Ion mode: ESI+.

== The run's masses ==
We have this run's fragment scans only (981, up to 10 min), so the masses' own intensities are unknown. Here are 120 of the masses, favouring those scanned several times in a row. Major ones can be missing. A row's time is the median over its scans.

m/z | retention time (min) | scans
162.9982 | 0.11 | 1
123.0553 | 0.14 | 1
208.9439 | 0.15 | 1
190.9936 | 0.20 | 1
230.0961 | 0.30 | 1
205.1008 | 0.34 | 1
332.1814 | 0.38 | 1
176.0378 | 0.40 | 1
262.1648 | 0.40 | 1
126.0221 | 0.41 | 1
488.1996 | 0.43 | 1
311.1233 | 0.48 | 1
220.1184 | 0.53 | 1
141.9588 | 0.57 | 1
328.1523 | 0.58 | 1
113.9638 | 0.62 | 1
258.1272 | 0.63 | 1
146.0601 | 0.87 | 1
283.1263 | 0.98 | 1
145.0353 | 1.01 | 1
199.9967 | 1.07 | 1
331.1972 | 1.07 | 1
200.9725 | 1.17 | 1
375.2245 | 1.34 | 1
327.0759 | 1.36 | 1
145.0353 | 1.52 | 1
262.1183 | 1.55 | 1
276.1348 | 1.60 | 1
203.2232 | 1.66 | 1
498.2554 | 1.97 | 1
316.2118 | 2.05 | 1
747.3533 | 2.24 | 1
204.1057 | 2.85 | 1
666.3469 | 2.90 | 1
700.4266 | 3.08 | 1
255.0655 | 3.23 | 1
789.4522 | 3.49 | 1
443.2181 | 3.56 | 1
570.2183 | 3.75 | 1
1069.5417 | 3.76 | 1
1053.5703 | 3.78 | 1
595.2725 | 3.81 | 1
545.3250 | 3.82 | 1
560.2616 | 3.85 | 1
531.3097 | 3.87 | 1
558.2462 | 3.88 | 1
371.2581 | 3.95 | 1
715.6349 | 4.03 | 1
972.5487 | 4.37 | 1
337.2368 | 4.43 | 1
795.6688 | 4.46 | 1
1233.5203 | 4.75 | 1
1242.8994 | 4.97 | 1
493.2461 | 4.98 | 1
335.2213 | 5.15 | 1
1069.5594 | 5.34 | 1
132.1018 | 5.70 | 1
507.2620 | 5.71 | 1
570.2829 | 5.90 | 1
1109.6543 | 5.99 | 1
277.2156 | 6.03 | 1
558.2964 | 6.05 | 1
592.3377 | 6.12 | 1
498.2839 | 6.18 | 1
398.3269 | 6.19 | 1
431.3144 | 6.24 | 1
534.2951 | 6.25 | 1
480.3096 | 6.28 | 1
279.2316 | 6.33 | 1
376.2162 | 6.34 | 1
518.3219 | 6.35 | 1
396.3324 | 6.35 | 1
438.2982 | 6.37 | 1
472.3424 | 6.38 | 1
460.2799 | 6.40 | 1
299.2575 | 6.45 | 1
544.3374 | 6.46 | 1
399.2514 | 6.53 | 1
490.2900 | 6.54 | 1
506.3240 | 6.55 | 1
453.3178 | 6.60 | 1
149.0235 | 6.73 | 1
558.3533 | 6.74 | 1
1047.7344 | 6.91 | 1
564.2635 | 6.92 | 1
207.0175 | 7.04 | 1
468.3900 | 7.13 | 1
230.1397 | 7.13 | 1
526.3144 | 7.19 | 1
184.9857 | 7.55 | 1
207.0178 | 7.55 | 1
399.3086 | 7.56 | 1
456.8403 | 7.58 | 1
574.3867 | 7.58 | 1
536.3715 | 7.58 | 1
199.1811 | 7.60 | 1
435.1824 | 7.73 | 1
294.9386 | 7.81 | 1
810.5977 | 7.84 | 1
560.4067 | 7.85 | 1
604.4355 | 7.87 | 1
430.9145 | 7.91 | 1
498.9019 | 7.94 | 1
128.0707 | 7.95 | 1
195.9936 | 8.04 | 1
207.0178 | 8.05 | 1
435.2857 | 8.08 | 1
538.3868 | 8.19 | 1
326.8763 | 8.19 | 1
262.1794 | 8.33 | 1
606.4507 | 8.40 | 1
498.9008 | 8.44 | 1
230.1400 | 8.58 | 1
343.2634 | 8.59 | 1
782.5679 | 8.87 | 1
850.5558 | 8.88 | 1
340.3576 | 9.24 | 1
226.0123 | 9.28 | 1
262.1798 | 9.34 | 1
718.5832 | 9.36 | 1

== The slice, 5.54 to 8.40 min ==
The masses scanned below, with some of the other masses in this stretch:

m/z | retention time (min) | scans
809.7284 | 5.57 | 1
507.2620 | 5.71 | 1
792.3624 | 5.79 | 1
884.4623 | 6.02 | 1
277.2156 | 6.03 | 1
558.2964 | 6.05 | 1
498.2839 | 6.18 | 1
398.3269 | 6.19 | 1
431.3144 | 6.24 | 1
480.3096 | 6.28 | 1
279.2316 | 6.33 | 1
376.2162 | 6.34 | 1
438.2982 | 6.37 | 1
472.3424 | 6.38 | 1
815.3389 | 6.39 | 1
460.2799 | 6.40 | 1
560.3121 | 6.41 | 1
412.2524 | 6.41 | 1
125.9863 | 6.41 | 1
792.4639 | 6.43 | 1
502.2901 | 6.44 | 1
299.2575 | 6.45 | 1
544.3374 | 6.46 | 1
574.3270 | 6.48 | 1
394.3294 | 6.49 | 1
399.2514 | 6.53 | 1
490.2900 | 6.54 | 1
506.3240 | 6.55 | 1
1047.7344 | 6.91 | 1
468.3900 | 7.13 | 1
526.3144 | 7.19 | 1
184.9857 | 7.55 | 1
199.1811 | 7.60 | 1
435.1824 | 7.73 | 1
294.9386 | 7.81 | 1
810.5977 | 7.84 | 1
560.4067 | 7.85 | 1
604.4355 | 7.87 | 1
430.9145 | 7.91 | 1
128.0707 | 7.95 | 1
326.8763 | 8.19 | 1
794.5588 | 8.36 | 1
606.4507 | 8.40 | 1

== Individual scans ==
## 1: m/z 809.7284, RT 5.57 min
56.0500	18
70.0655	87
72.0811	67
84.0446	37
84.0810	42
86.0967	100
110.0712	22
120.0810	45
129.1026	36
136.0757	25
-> Low-mass fragments fit 136.0757 C8H10NO+, 129.1026 C6H13N2O+, 120.0810 C8H10N+, 110.0712 C5H8N3+, 86.0967 C5H12N+, 84.0810 C5H10N+, 84.0446 C4H6NO+, 72.0811 C4H10N+, 70.0655 C4H8N+, 56.0500 C3H6N+. Commonly read as 136.0757 (tyrosine immonium), 120.0810 (phenylalanine immonium), 110.0712 (histidine immonium), though other structures fit.

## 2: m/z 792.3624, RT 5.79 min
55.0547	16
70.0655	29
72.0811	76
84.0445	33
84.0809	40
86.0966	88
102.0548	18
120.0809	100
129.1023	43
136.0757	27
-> Low-mass fragments fit 136.0757 C8H10NO+, 129.1023 C6H13N2O+, 120.0809 C8H10N+, 102.0548 C4H8NO2+, 86.0966 C5H12N+, 84.0809 C5H10N+, 84.0445 C4H6NO+, 72.0811 C4H10N+, 70.0655 C4H8N+, 55.0547 C4H7+. Commonly read as 136.0757 (tyrosine immonium), 120.0809 (phenylalanine immonium), 86.0966 (leucine or isoleucine immonium), though other structures fit.

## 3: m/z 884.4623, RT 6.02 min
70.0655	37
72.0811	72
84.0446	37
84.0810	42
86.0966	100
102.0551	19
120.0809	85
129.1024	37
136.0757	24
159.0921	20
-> Low-mass fragments fit 159.0921 C10H11N2+, 136.0757 C8H10NO+, 129.1024 C6H13N2O+, 120.0809 C8H10N+, 102.0551 C4H8NO2+, 86.0966 C5H12N+, 84.0810 C5H10N+, 84.0446 C4H6NO+, 72.0811 C4H10N+, 70.0655 C4H8N+. Commonly read as 159.0921 (tryptophan immonium), 136.0757 (tyrosine immonium), 120.0809 (phenylalanine immonium), though other structures fit.

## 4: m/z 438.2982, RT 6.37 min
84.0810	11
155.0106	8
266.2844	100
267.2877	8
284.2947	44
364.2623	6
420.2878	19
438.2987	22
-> C21H44NO6P, seen as [M+H]+: LPE O-16:1. Double-bond position and branching are not determined. Belongs to ether lysophosphatidylethanolamine.
Peaks:
m/z 84.0810 C5H10N+
m/z 155.0106 C3H8O5P+
m/z 266.2844 C18H36N+
m/z 284.2947 C18H38NO+
m/z 364.2623 C18H39NO4P+ loss of C3H6O2
m/z 420.2878 C21H43NO5P+ loss of H2O
m/z 438.2987 C21H45NO6P+ precursor

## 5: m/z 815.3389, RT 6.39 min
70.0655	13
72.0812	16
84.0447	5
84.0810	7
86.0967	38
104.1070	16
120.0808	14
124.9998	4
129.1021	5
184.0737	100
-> Low-mass fragments fit 120.0808 C8H10N+, 104.1070 C5H14NO+, 86.0967 C5H12N+, 84.0810 C5H10N+, 72.0812 C4H10N+, 70.0655 C4H8N+. Commonly read as 104.1070 (choline), though other structures fit.

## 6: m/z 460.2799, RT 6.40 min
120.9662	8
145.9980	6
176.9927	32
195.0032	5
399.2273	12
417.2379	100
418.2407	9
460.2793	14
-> Comes out with scan 4, and the two masses fit one molecule, C21H44NO6P, as [M+H]+ there and [M+Na]+ here. A weak lead: LPE O-16:1, C21H44NO6P, [M+Na]+. (p = 0.54).
Peaks:
m/z 145.9980 C2H6NNaO3P+
m/z 176.9927 C3H7NaO5P+
m/z 195.0032 C3H9NaO6P+
m/z 399.2273 C19H37NaO5P+ loss of C2H7NO
m/z 417.2379 C19H39NaO6P+ loss of C2H5N
m/z 460.2793 C21H44NNaO6P+ precursor

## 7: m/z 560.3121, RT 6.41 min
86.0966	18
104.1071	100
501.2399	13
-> Probably LPC 18:1, C26H52NO7P, as [M+K]+. (p = 0.89).
Peaks:
m/z 86.0966 C5H12N+
m/z 104.1071 C5H14NO+
m/z 501.2399 C23H43KO7P+ loss of C3H9N

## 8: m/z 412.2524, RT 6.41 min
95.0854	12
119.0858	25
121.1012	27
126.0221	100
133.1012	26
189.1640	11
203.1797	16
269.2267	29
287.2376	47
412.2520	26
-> A weak lead: FA 20:4 amide of taurine, C22H37NO4S, [M+H]+. (p = 0.67).
Peaks:
m/z 95.0854 C7H11+
m/z 119.0858 C9H11+
m/z 121.1012 C9H13+
m/z 126.0221 C2H8NO3S+
m/z 133.1012 C10H13+
m/z 189.1640 C14H21+
m/z 203.1797 C15H23+
m/z 269.2267 C20H29+
m/z 287.2376 C20H31O+
m/z 412.2520 C22H38NO4S+ precursor

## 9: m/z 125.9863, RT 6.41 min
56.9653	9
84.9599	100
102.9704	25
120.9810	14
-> Probably not a sample metabolite as such: calcium adduct ion, CaC3H4NO2+. (p = 0.65)

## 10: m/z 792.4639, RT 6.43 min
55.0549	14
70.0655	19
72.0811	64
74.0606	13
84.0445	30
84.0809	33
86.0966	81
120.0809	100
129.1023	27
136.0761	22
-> Best ion formula, uncertain: C37H62N9O10+. (p = 0.58).
Peaks:
m/z 55.0549 C4H7+
m/z 70.0655 C4H8N+
m/z 72.0811 C4H10N+
m/z 74.0606 C3H8NO+
m/z 84.0445 C4H6NO+
m/z 84.0809 C5H10N+
m/z 86.0966 C5H12N+
m/z 120.0809 C8H10N+
m/z 129.1023 C6H13N2O+
m/z 136.0761 C8H10NO+

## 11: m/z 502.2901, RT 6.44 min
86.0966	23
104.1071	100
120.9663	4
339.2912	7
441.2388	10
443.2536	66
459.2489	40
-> Probably LPE 18:1, C23H46NO7P, as [M+Na]+. (p = 0.86).
Peaks:
m/z 86.0966 C5H12N+
m/z 104.1071 C5H14NO+
m/z 339.2912 C21H39O3+
m/z 441.2388 C21H39NaO6P+ loss of C2H7NO
m/z 443.2536 C21H41NaO6P+ loss of C2H5NO
m/z 459.2489 C21H41NaO7P+ loss of C2H5N

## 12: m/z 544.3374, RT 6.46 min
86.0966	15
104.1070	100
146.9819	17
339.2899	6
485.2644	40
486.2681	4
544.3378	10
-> Comes out with scan 7, and the two masses fit one molecule, C26H52NO7P, as [M+K]+ there and [M+Na]+ here. [M+Na]+ of LPC 18:1, C26H52NO7P; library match, given at the level the spectrum supports. Class: lysophosphatidylcholine.
Peaks:
m/z 86.0966 C5H12N+
m/z 104.1070 C5H14NO+
m/z 146.9819 C2H5NaO4P+
m/z 339.2899 C21H39O3+
m/z 485.2644 C23H43NaO7P+ loss of C3H9N
m/z 544.3378 C26H52NNaO7P+ precursor

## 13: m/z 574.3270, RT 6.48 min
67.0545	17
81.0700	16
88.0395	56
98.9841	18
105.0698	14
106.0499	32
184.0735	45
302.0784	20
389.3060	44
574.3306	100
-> Best ion formula, uncertain: C27H54KNO7P+. This ion alone may not settle the call. (p = 0.51).
Peaks:
m/z 67.0545 C5H7+
m/z 81.0700 C6H9+
m/z 88.0395 C3H6NO2+
m/z 105.0698 C8H9+
m/z 106.0499 C3H8NO3+
m/z 389.3060 C25H41O3+
m/z 574.3306 C27H54KNO7P+ precursor

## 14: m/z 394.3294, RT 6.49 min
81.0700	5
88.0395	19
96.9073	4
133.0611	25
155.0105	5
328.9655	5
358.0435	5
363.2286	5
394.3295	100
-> Best ion formula, uncertain: C22H45NNaO3+. This ion alone may not settle the call.

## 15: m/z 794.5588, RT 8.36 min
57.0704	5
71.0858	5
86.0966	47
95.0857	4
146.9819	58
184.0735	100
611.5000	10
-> Low-mass fragments fit 86.0966 C5H12N+, 57.0704 C4H9+.

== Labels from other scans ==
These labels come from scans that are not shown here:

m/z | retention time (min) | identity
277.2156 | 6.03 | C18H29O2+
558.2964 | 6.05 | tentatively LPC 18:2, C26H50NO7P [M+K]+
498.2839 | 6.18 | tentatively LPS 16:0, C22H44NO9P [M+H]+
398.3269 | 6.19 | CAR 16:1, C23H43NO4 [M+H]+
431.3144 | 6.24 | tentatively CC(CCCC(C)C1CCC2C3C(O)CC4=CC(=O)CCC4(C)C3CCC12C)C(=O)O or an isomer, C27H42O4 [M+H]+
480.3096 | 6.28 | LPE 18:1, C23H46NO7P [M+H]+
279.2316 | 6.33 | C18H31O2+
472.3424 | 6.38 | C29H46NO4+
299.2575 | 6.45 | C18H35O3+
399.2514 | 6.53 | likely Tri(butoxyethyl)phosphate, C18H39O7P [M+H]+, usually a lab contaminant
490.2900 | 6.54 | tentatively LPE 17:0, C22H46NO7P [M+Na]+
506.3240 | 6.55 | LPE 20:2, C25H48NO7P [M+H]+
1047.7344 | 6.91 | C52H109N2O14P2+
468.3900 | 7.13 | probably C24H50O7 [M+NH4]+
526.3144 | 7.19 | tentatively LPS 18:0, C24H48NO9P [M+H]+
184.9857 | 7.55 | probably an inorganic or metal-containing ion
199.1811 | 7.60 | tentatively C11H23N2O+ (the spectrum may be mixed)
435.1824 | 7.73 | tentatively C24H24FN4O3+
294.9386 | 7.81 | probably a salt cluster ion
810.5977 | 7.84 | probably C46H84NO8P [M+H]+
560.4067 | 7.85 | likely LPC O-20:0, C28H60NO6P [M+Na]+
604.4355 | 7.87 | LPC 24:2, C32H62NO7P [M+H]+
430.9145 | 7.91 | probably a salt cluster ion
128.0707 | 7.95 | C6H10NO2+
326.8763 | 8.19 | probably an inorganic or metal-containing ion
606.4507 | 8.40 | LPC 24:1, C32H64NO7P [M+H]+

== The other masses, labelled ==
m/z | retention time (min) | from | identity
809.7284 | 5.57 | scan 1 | unlabelled
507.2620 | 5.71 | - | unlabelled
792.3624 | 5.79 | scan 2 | unlabelled
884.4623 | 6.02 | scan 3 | unlabelled
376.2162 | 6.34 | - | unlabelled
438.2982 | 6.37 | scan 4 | putatively LPE O-16:1, C21H44NO6P [M+H]+
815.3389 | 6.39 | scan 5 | unlabelled
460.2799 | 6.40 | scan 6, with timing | probably [M+Na]+ of the molecule that gives 438.2982 (putatively LPE O-16:1)
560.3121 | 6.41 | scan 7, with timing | probably [M+K]+ of the molecule that gives 544.3374 (putatively LPC 18:1)
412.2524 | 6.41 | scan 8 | tentatively FA 20:4 amide of taurine, C22H37NO4S [M+H]+
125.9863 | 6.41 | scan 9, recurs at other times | probably a calcium adduct ion (perhaps background, or a peak's tail)
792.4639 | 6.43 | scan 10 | tentatively C37H62N9O10+
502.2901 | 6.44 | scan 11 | likely LPE 18:1, C23H46NO7P [M+Na]+
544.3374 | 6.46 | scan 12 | putatively LPC 18:1, C26H52NO7P [M+Na]+
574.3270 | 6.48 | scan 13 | tentatively C27H54KNO7P+
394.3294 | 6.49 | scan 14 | tentatively C22H45NNaO3+
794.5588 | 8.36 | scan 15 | unlabelled

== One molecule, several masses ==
- At 6.37 min, 2 masses probably come from one molecule, putatively LPE O-16:1 (C21H44NO6P): 438.2982 [M+H]+ and 460.2799 [M+Na]+.
- At 6.46 min, 2 masses probably come from one molecule, putatively LPC 18:1 (C26H52NO7P): 544.3374 [M+Na]+ and 560.3121 [M+K]+.